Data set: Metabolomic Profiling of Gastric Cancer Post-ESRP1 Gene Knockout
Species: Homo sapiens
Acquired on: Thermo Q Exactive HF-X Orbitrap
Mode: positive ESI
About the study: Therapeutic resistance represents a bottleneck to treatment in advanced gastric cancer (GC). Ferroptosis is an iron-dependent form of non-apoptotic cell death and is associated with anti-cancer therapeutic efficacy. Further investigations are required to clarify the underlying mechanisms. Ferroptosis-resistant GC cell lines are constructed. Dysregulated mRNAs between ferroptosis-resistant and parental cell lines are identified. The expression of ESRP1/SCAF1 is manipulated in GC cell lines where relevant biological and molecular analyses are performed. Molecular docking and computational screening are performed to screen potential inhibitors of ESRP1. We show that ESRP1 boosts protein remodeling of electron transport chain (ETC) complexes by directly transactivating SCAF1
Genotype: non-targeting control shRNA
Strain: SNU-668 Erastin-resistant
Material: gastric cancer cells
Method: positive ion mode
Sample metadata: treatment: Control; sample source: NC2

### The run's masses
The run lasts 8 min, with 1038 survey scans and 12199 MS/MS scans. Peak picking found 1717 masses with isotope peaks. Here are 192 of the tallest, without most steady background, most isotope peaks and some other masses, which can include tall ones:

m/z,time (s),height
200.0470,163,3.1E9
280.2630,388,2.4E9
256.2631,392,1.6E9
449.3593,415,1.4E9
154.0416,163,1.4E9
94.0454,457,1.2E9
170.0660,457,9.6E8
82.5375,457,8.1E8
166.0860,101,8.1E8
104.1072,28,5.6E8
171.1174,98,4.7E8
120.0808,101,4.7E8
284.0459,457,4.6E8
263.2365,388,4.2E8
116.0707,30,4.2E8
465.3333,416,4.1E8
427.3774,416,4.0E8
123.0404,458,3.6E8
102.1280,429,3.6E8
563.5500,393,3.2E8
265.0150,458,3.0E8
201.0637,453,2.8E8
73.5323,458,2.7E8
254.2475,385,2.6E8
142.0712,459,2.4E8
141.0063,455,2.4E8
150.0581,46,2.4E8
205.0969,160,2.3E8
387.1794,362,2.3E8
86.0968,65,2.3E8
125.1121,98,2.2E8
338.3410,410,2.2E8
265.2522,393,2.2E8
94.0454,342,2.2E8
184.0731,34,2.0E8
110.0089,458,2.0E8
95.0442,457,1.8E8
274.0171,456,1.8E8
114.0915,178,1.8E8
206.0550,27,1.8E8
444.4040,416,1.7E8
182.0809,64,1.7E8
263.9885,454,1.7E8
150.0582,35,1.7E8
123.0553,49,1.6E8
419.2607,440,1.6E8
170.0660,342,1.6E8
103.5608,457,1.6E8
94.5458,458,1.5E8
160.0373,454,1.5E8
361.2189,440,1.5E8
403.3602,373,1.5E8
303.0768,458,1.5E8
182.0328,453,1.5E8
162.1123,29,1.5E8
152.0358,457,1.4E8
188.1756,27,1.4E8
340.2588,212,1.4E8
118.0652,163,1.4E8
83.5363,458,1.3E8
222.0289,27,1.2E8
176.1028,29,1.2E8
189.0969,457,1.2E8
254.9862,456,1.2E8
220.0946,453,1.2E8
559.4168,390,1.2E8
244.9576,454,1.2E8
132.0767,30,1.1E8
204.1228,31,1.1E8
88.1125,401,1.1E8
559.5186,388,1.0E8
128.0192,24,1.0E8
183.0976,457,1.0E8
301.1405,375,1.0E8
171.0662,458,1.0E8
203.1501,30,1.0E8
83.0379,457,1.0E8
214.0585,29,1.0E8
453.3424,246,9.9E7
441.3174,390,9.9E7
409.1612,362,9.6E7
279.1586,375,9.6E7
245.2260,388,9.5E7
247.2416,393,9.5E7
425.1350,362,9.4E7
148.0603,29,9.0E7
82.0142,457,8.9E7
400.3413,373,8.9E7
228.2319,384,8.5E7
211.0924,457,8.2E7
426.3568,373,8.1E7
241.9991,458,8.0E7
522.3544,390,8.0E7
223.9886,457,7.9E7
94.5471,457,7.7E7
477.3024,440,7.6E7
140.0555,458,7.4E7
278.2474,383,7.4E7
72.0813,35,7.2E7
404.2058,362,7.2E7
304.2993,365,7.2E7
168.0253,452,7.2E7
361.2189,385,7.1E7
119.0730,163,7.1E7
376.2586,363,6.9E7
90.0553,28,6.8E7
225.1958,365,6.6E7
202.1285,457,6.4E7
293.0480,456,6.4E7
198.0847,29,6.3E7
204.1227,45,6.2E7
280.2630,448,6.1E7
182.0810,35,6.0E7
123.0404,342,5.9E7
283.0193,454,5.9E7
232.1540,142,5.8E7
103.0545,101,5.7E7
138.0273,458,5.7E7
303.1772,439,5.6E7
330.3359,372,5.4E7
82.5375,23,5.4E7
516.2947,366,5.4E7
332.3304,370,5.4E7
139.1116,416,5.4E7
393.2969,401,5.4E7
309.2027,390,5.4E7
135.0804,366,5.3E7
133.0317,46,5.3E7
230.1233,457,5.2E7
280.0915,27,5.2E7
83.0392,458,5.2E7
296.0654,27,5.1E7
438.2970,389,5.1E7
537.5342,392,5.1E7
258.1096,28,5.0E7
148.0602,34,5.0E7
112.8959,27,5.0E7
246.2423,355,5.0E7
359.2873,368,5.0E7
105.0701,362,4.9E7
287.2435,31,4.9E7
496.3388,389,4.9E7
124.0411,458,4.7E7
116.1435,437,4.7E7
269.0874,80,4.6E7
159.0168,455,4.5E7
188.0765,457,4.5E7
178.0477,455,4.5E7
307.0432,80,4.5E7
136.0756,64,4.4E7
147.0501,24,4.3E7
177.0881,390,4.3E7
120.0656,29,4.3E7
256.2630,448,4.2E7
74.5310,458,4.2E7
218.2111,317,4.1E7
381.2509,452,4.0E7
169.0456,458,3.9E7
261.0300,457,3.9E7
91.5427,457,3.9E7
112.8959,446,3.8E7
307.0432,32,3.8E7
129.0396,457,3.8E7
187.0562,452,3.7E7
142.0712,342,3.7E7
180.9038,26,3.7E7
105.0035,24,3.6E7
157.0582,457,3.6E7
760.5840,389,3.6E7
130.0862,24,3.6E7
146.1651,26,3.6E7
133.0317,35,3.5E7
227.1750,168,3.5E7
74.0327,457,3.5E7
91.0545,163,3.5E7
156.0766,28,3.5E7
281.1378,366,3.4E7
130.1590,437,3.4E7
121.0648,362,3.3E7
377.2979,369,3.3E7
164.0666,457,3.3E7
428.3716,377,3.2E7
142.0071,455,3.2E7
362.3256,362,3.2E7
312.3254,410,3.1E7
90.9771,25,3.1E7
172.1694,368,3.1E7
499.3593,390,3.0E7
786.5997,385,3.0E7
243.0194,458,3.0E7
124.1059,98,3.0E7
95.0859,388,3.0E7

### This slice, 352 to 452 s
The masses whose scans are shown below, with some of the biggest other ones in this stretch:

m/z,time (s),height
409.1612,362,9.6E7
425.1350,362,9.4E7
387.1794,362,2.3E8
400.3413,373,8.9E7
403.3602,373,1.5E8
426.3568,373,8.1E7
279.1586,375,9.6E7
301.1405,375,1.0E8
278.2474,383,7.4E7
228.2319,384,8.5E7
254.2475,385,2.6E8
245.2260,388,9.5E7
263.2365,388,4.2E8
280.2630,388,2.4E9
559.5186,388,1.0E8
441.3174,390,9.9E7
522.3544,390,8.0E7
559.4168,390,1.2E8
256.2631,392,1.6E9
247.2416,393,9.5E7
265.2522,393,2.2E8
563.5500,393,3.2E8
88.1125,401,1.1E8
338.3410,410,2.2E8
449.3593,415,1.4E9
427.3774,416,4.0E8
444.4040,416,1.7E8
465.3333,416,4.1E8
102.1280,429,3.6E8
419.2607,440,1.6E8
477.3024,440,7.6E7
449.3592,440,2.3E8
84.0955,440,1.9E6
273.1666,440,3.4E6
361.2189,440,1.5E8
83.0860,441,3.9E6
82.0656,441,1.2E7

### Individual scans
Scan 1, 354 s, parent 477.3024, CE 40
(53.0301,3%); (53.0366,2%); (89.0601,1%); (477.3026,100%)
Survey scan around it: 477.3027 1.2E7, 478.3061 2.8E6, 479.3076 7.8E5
C22H46NaO9+; most likely C22H46O9 as [M+Na]+. No structure assigned. (p = 0.92). Class: Organooxygen compounds. Another ion of the same compound would help confirm this.
Assigned peaks:
89.0601 C4H9O2+
477.3026 C22H46NaO9+ precursor

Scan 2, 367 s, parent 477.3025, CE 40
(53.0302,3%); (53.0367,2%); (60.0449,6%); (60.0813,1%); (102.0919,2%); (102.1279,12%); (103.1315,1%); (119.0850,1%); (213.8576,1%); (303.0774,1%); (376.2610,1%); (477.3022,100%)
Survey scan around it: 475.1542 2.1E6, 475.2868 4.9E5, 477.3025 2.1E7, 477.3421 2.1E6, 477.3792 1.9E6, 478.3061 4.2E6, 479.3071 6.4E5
Ion formula C22H46NaO9+; adduct and structure open. Another ion of the same compound would help confirm this.

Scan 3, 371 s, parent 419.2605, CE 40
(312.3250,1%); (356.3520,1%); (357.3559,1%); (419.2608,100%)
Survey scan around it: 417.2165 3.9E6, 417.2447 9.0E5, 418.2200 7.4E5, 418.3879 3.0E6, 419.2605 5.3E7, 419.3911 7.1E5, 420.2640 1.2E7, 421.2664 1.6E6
Ion formula probably C19H40NaO8+. Another ion of the same compound would help confirm this.

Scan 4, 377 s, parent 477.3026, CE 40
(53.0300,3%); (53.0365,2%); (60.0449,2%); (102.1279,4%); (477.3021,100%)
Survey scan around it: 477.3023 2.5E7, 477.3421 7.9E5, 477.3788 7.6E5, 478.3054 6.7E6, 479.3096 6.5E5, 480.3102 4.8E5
Ion formula C22H46NaO9+; adduct and structure open. Another ion of the same compound would help confirm this.

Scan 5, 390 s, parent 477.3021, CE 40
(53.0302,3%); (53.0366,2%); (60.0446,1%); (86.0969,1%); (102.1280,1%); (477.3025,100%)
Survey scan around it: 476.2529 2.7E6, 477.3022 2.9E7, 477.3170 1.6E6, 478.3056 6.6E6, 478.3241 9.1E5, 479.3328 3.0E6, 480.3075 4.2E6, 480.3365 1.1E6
Fragments with one fitting formula: 102.1280 C6H16N+, 86.0969 C5H12N+, 60.0446 C2H6NO+. Possible markers: 86.0969 (leucine or isoleucine immonium).

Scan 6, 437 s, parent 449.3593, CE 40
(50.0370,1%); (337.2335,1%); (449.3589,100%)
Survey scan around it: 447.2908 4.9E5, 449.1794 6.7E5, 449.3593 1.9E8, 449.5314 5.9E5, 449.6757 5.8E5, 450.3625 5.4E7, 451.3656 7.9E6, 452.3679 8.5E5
C26H50NaO4+; most likely C26H50O4 as [M+Na]+. No structure assigned.

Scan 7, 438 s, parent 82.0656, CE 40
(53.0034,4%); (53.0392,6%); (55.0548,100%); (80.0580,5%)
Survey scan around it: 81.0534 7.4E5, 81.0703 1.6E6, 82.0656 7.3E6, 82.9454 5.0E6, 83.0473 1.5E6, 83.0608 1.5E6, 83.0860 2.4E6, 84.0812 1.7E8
Ion formula probably C5H8N+. (p = 0.64).
Assigned peaks:
53.0392 C4H5+
55.0548 C4H7+

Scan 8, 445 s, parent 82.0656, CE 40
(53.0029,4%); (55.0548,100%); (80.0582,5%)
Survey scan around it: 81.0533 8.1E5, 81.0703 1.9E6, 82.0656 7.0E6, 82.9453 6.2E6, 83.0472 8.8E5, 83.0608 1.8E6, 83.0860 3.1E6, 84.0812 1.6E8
Ion formula probably C5H8N+. (p = 0.64).
Assigned peaks:
55.0548 C4H7+

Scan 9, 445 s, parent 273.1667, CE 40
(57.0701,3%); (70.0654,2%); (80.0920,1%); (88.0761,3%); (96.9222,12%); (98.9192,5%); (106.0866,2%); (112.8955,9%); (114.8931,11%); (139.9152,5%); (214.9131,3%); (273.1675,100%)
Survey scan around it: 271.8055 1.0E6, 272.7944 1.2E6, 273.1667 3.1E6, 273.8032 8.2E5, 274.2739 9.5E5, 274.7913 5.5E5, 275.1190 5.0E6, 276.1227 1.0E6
Fragments with one fitting formula: 106.0866 C4H12NO2+, 70.0654 C4H8N+, 57.0701 C4H9+. Possible markers: 70.0654 (proline immonium).

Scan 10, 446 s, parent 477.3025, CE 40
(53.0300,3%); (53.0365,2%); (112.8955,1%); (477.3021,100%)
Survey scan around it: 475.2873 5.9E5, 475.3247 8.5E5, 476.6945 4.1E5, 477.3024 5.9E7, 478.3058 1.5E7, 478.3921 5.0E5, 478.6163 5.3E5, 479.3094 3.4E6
Ion formula C22H46NaO9+; adduct and structure open. Another ion of the same compound would help confirm this.

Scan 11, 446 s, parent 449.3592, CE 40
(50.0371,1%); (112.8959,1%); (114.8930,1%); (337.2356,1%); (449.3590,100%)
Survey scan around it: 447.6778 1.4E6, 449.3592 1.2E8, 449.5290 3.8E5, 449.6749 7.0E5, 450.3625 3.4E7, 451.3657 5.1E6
Ion formula C26H50NaO4+; adduct and structure open. This scan alone may not settle the call.

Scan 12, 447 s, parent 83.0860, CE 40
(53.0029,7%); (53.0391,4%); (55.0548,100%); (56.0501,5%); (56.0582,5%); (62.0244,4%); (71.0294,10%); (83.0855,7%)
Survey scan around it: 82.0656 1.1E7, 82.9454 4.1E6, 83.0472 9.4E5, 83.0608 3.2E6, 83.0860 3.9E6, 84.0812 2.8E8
Mass differences fit C2H4 to 55.0548. Fragments with one fitting formula: 55.0548 C4H7+. The spectrum may be mixed.

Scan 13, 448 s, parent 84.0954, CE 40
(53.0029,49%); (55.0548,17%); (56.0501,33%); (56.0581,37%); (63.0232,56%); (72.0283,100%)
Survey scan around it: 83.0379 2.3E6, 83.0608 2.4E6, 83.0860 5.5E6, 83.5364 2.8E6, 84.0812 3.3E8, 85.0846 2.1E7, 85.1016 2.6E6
Fragments with one fitting formula: 55.0548 C4H7+. The spectrum may be mixed.

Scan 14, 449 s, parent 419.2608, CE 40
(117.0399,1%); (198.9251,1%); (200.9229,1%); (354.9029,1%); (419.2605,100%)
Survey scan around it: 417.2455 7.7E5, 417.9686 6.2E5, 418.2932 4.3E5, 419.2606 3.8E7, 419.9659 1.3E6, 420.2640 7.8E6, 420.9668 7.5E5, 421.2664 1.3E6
Ion formula probably C19H40NaO8+. Another ion of the same compound would help confirm this.

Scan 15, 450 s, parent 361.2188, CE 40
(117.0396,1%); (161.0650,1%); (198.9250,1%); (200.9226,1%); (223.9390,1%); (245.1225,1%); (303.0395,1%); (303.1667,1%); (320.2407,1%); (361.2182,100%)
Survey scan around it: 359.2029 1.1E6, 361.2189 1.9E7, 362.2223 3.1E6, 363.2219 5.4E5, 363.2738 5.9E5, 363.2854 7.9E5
Ion formula C16H34NaO7+; adduct and structure open. Another ion of the same compound would help confirm this.

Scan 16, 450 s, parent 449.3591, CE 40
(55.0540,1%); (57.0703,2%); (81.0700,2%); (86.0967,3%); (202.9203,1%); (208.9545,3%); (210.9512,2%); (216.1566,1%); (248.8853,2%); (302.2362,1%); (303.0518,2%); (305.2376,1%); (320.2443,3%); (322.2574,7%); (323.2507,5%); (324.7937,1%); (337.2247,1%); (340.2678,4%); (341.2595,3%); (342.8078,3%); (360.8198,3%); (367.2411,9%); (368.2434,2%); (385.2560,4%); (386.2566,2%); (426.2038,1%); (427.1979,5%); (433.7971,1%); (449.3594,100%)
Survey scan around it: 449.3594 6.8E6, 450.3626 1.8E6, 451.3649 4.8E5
Fragments with one fitting formula: 86.0967 C5H12N+, 81.0700 C6H9+, 57.0703 C4H9+, 55.0540 C4H7+. Possible markers: 86.0967 (leucine or isoleucine immonium).

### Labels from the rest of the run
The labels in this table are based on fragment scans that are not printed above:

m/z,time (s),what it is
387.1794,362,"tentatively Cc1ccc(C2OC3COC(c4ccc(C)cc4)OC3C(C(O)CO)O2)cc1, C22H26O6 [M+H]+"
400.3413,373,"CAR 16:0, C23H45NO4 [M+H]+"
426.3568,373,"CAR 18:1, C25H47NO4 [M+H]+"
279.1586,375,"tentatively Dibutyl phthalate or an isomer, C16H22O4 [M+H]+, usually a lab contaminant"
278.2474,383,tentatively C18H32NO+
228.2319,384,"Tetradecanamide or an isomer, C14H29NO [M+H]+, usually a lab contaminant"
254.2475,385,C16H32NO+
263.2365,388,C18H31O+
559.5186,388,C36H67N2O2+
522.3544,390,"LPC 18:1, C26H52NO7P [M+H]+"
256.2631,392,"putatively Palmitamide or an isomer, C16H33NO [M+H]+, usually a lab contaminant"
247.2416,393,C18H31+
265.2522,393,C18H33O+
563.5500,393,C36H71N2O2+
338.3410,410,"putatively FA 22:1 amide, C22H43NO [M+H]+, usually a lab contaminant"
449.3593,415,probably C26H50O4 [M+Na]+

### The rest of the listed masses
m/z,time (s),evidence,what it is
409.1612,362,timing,probably [M+Na]+ of the molecule that gives 387.1794 (C22H26O6)
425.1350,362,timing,probably [M+K]+ of the molecule that gives 387.1794 (C22H26O6)
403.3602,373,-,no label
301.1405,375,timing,"probably [M+Na]+ of the molecule that gives 279.1586 (tentatively Dibutyl phthalate or an isomer), usually a lab contaminant"
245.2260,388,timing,probably [M+H-H2O]+ of the molecule that gives 263.2365 (C18H30O)
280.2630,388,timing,probably [M+NH4]+ of the molecule that gives 263.2365 (C18H30O)
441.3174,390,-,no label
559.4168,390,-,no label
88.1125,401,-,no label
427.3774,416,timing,probably [M+H]+ of the molecule that gives 449.3593 (C26H50O4)
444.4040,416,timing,probably [M+NH4]+ of the molecule that gives 449.3593 (C26H50O4)
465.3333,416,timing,probably [M+K]+ of the molecule that gives 449.3593 (C26H50O4)
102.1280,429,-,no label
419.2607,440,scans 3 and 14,tentatively C19H40NaO8+
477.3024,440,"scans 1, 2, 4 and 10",probably C22H46O9 [M+Na]+
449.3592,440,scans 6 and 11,probably C26H50O4 [M+Na]+
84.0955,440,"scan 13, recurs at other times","no label (perhaps background, or a peak's tail)"
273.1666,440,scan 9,no label
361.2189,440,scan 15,probably C16H34NaO7+
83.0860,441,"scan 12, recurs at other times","no label (perhaps background, or a peak's tail)"
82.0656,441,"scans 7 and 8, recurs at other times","tentatively C5H8N+ (perhaps background, or a peak's tail)"

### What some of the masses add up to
- At 362 s, 3 masses probably come from one molecule, tentatively Cc1ccc(C2OC3COC(c4ccc(C)cc4)OC3C(C(O)CO)O2)cc1 (C22H26O6): 387.1794 [M+H]+, 409.1612 [M+Na]+ and 425.1350 [M+K]+.
- At 375 s, 2 masses probably come from one molecule, tentatively Dibutyl phthalate or an isomer (C16H22O4), usually a lab contaminant: 279.1586 [M+H]+ and 301.1405 [M+Na]+.
- At 388 s, 3 masses probably come from one molecule, C18H30O: 263.2365 [M+H]+, 280.2630 [M+NH4]+ and 245.2260 [M+H-H2O]+.
- At 415 s, 4 masses probably come from one molecule, C26H50O4: 449.3593 [M+Na]+, 427.3774 [M+H]+, 444.4040 [M+NH4]+ and 465.3333 [M+K]+.